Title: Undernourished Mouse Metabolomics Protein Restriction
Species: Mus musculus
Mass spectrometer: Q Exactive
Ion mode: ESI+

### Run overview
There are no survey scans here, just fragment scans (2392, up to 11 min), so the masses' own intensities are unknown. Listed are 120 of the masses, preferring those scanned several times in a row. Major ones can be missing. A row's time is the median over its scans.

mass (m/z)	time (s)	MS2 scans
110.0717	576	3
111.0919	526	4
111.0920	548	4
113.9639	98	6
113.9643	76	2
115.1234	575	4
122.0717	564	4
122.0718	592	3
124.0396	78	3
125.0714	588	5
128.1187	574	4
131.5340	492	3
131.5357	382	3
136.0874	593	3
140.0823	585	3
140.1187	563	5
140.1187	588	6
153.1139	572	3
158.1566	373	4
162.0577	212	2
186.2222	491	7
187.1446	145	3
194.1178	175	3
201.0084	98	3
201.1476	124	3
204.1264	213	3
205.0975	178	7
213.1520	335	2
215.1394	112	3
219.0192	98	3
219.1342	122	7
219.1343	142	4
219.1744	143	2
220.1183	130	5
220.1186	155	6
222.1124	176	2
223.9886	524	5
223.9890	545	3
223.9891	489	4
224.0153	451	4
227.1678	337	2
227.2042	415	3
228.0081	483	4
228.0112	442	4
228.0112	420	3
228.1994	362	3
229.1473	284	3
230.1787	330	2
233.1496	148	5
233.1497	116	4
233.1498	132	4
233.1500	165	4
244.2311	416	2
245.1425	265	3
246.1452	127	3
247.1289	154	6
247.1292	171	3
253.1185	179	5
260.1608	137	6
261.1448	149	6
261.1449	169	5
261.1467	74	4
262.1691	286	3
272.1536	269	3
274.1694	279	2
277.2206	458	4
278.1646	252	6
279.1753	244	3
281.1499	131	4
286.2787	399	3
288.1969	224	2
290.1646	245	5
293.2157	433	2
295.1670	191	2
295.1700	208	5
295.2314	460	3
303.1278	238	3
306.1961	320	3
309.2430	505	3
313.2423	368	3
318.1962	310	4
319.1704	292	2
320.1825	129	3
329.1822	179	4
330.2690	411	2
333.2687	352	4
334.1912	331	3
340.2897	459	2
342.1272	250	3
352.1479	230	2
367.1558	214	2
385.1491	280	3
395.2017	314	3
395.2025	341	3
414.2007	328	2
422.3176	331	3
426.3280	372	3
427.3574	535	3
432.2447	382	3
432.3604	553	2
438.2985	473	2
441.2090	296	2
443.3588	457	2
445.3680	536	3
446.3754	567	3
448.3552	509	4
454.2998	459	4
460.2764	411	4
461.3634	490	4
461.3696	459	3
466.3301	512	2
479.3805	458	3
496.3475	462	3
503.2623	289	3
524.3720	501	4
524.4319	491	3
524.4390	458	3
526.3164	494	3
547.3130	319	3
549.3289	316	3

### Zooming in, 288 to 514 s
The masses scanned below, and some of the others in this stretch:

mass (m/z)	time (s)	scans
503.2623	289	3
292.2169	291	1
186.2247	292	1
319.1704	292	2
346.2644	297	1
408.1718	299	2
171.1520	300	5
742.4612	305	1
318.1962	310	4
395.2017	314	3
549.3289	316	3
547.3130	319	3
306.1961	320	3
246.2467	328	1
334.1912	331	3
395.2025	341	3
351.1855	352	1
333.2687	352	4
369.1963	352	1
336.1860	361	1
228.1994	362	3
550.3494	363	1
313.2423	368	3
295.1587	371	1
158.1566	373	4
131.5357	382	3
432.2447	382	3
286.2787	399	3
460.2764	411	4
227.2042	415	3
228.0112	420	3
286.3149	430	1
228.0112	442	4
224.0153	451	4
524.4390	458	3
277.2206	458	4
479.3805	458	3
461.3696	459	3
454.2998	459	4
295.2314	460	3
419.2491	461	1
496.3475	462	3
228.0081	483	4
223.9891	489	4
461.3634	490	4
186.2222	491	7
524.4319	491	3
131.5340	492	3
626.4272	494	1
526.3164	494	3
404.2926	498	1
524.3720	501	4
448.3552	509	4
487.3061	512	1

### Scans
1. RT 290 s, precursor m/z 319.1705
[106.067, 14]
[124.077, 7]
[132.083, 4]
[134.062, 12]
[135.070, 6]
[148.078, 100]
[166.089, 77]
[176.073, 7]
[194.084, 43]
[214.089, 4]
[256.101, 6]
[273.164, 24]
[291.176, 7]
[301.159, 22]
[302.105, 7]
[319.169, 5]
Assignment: Neutral losses: H2O to 301.159, CH2O2 to 273.164. No formula scored well. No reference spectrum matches.

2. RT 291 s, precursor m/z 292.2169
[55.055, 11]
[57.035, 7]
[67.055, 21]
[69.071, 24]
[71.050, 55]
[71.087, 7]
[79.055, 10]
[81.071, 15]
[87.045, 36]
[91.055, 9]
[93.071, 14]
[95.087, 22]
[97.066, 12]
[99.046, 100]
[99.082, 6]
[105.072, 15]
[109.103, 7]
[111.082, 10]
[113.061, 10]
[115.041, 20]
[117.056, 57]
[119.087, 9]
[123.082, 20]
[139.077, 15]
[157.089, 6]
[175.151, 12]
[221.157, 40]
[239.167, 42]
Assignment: Small ions: 99.082 C6H11O+, 91.055 C7H7+, 87.045 C4H7O2+, 81.071 C6H9+, 79.055 C6H7+, 71.087 C5H11+, 71.050 C4H7O+, 69.071 C5H9+, 67.055 C5H7+, 57.035 C3H5O+, 55.055 C4H7+. No formula scored well. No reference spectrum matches.

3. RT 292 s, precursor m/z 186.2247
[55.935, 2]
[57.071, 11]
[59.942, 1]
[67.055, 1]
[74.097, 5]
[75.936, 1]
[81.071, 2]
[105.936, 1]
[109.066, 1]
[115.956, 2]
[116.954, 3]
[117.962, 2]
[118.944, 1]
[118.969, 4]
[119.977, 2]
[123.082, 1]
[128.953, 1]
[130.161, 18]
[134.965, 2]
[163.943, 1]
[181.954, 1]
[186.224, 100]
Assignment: Neutral losses: C4H8 to 130.161. Small ions: 57.071 C4H9+. No formula scored well. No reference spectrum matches.

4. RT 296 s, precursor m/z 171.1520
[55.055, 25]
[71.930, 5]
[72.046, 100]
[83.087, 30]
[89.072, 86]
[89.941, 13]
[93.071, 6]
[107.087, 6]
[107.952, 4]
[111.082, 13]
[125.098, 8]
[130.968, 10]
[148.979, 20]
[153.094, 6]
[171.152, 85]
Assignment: Small ions: 89.072 C3H9N2O+, 83.087 C6H11+, 72.046 C3H6NO+, 55.055 C4H7+. No formula scored well. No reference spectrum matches.

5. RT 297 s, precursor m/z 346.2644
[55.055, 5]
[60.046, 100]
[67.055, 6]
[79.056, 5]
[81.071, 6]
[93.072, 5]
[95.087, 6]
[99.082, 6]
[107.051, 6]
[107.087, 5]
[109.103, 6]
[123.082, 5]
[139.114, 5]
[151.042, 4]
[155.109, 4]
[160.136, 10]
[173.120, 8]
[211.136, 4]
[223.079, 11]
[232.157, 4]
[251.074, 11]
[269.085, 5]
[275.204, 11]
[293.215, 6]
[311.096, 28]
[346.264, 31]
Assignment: Small ions: 99.082 C6H11O+, 95.087 C7H11+, 81.071 C6H9+, 67.055 C5H7+, 60.046 C2H6NO+. No formula scored well. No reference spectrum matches.

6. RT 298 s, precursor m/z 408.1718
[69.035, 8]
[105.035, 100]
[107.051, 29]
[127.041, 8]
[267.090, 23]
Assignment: Small ions: 69.035 C4H5O+. Formula candidates: C26H22N3O2+, score 0.29. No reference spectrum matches.

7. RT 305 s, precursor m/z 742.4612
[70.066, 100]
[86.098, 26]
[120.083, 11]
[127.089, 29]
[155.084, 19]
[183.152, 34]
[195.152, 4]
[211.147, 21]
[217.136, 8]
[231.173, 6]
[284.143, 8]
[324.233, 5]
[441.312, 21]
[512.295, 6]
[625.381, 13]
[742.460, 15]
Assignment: Small ions: 86.098 C5H12N+, 70.066 C4H8N+. No formula scored well. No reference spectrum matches.

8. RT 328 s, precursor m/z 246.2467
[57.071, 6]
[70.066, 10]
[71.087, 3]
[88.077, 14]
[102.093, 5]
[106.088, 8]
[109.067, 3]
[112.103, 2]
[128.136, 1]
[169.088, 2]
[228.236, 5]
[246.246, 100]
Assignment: Neutral losses: H2O to 228.236. No formula scored well. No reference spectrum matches.

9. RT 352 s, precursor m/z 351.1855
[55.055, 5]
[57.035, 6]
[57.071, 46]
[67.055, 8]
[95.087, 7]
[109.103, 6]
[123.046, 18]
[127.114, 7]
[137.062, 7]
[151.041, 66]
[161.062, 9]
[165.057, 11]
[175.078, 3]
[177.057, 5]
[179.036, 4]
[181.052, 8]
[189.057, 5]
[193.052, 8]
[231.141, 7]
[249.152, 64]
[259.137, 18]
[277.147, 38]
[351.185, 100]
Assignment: Small ions: 109.103 C8H13+, 95.087 C7H11+, 67.055 C5H7+, 57.071 C4H9+, 57.035 C3H5O+, 55.055 C4H7+. No formula scored well. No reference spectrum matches.

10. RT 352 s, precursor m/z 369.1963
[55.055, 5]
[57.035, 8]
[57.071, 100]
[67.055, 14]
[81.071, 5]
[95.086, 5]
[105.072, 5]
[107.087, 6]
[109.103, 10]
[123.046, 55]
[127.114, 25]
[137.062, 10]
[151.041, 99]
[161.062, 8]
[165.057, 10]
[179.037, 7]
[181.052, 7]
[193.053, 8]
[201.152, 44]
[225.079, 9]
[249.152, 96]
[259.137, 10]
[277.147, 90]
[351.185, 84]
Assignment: Neutral losses: H2O to 351.185. Small ions: 95.086 C7H11+, 67.055 C5H7+, 57.071 C4H9+, 57.035 C3H5O+, 55.055 C4H7+. Formula candidates: C17H29N4O3S+, score 0.18. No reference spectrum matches.

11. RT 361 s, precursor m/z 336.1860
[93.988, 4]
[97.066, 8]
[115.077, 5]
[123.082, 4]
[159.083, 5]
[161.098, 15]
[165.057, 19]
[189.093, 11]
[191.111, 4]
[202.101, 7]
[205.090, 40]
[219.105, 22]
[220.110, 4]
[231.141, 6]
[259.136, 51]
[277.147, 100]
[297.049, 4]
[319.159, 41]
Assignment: Neutral losses: NH3 to 319.159. Formula candidates: C15H30NO5S+, score 0.66. Under C15H30NO5S+: peaks explained: 319.159 C15H27O5S+, 277.147 C13H25O4S+, 259.136 C13H23O3S+, 231.141 C12H23O2S+, 219.105 C10H19O3S+, 205.090 C9H17O3S+, 191.111 C9H19O2S+, 189.093 C9H17O2S+, 165.057 C6H13O3S+, 161.098 C8H17OS+, 123.082 C8H11O+, 97.066 C6H9O+. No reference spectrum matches.

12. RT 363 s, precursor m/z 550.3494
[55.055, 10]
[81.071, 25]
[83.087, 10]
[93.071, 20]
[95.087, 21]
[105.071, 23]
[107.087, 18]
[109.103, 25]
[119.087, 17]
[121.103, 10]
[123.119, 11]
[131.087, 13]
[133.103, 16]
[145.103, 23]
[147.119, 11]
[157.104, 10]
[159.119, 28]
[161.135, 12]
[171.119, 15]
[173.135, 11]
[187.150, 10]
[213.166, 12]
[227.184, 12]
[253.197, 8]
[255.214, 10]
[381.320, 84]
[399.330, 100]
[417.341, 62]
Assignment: Small ions: 121.103 C9H13+, 109.103 C8H13+, 107.087 C8H11+, 95.087 C7H11+, 93.071 C7H9+, 83.087 C6H11+, 81.071 C6H9+, 55.055 C4H7+. No formula scored well. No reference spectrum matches.

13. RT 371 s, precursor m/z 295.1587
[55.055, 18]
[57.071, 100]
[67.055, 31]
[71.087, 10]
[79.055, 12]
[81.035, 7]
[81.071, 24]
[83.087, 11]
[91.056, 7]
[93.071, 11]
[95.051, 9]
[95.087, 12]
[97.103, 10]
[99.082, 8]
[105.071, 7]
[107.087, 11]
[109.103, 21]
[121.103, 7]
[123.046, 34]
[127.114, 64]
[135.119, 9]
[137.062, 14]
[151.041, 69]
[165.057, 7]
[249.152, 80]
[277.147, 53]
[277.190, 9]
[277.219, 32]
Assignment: Best ion formula, uncertain: C17H19N4O+. This spectrum alone may not be enough to confirm it. Confidence 0.63.
Peak formulas, by exact mass:
  277.147 = C17H17N4+
  109.103 = C8H13+
  107.087 = C8H11+
  105.071 = C8H9+
  97.103 = C7H13+
  95.087 = C7H11+
  93.071 = C7H9+
  91.056 = C7H7+
  83.087 = C6H11+
  81.071 = C6H9+
  81.035 = C5H5O+
  79.055 = C6H7+
  71.087 = C5H11+
  67.055 = C5H7+
  57.071 = C4H9+
  55.055 = C4H7+
Structure candidates for C17H18N4O [M+H]+, most likely first:
  6-piperazin-1-yl-11H-benzo[b][1,4]benzodiazepin-3-ol, Oc1ccc2c(c1)N=C(N1CCNCC1)c1ccccc1N2: 8%
  O=C1CC=CC2=C1C(N1CCNCC1)=Nc1ccccc1N2: 4%
  something else: 88%

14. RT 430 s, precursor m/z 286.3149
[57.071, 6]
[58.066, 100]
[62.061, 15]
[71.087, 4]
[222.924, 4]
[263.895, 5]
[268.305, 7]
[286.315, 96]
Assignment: Small ions: 62.061 C2H8NO+, 58.066 C3H8N+, 57.071 C4H9+. No formula scored well. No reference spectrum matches.

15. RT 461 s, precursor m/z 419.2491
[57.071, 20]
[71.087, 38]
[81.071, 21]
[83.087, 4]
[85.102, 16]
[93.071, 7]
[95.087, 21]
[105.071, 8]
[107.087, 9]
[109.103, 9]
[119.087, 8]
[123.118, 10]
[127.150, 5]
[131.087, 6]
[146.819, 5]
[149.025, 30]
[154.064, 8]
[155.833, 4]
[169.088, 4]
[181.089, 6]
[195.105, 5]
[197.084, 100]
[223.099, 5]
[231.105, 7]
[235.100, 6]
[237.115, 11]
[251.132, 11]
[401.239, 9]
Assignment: Formula only (level 4): C27H31FN2O, [M+H]+.
Peak formulas, by exact mass:
  401.239 = C27H30FN2+
  154.064 = C11H8N+
  123.118 = C9H15+
  119.087 = C6H12FO+
  109.103 = C8H13+
  95.087 = C7H11+
  85.102 = C6H13+
  83.087 = C6H11+
  81.071 = C6H9+
  71.087 = C5H11+
  57.071 = C4H9+

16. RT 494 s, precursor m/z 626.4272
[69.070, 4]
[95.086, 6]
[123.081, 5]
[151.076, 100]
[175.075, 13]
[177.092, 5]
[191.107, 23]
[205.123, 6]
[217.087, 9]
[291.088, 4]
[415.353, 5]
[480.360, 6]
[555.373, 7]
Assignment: Ion C34H60NO9+, likely [M+NH4]+ of C34H56O9; structure open. Confidence 0.94. Class: Prenol lipids.
Peak formulas, by exact mass:
  555.373 = C34H51O6+
  291.088 = C15H15O6+
  217.087 = C13H13O3+
  205.123 = C13H17O2+
  191.107 = C12H15O2+
  177.092 = C11H13O2+
  175.075 = C11H11O2+
  151.076 = C9H11O2+
  123.081 = C8H11O+
  95.086 = C7H11+
  69.070 = C5H9+

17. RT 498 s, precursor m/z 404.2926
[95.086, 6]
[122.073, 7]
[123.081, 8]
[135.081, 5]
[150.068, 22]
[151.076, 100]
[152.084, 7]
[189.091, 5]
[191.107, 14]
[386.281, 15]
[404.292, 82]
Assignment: C23H38N3O3+ fits the precursor's mass; [M+H]+ of C23H37N3O3. Structure not assigned.
Peak formulas, by exact mass:
  404.292 = C23H38N3O3+ precursor
  386.281 = C23H36N3O2+
  191.107 = C12H15O2+
  189.091 = C12H13O2+
  151.076 = C9H11O2+
  135.081 = C9H11O+
  123.081 = C8H11O+
  95.086 = C7H11+

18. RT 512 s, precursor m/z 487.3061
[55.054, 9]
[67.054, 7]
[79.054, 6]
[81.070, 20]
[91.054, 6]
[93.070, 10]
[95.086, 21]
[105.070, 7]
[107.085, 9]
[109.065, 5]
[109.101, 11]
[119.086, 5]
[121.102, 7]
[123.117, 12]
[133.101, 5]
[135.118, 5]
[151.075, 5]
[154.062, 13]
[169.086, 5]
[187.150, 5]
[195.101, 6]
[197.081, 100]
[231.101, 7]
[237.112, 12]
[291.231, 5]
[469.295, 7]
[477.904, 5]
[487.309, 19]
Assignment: Composition C29H43O6+; not identified further. Confidence 0.99. Class: Prenol lipids.
Peak formulas, by exact mass:
  487.309 = C29H43O6+ precursor
  469.295 = C29H41O5+
  291.231 = C19H31O2+
  237.112 = C13H17O4+
  231.101 = C14H15O3+
  197.081 = C10H13O4+
  195.101 = C11H15O3+
  187.150 = C14H19+
  169.086 = C9H13O3+
  151.075 = C9H11O2+
  135.118 = C10H15+
  133.101 = C10H13+
  123.117 = C9H15+
  121.102 = C9H13+
  119.086 = C9H11+
  109.101 = C8H13+
  109.065 = C7H9O+
  107.085 = C8H11+
  105.070 = C8H9+
  95.086 = C7H11+
  93.070 = C7H9+
  91.054 = C7H7+
  81.070 = C6H9+
  79.054 = C6H7+
  67.054 = C5H7+
  55.054 = C4H7+

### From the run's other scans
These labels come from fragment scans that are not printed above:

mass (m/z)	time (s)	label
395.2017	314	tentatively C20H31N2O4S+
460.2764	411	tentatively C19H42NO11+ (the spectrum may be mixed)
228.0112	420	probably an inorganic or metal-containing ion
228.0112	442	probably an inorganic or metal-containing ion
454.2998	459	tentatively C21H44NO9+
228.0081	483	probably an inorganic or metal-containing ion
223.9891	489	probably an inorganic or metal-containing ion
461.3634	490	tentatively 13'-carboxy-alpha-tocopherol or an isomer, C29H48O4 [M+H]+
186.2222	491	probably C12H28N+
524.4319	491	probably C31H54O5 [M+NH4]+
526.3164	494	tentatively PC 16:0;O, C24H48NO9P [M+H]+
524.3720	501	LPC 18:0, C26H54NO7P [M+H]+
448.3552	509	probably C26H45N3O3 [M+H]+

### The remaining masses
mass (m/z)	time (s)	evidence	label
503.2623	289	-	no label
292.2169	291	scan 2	no label
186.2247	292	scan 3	no label
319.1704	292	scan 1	no label
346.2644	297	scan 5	no label
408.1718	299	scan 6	no label
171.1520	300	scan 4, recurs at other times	no label (perhaps background, or a peak's tail)
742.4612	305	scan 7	no label
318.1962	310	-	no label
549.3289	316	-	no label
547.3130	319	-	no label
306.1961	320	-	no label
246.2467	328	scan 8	no label
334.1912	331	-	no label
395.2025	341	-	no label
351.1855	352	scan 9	no label
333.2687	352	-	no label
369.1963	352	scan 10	no label
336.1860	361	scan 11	no label
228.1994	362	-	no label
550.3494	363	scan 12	no label
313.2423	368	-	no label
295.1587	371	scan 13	tentatively C17H19N4O+
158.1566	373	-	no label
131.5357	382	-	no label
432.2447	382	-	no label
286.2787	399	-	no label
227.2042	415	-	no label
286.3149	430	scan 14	no label
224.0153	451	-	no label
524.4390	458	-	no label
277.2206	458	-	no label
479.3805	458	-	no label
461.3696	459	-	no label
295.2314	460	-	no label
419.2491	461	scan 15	probably C27H31FN2O [M+H]+
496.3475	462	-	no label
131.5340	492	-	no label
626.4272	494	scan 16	probably C34H56O9 [M+NH4]+
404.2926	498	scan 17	probably C23H37N3O3 [M+H]+
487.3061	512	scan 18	C29H43O6+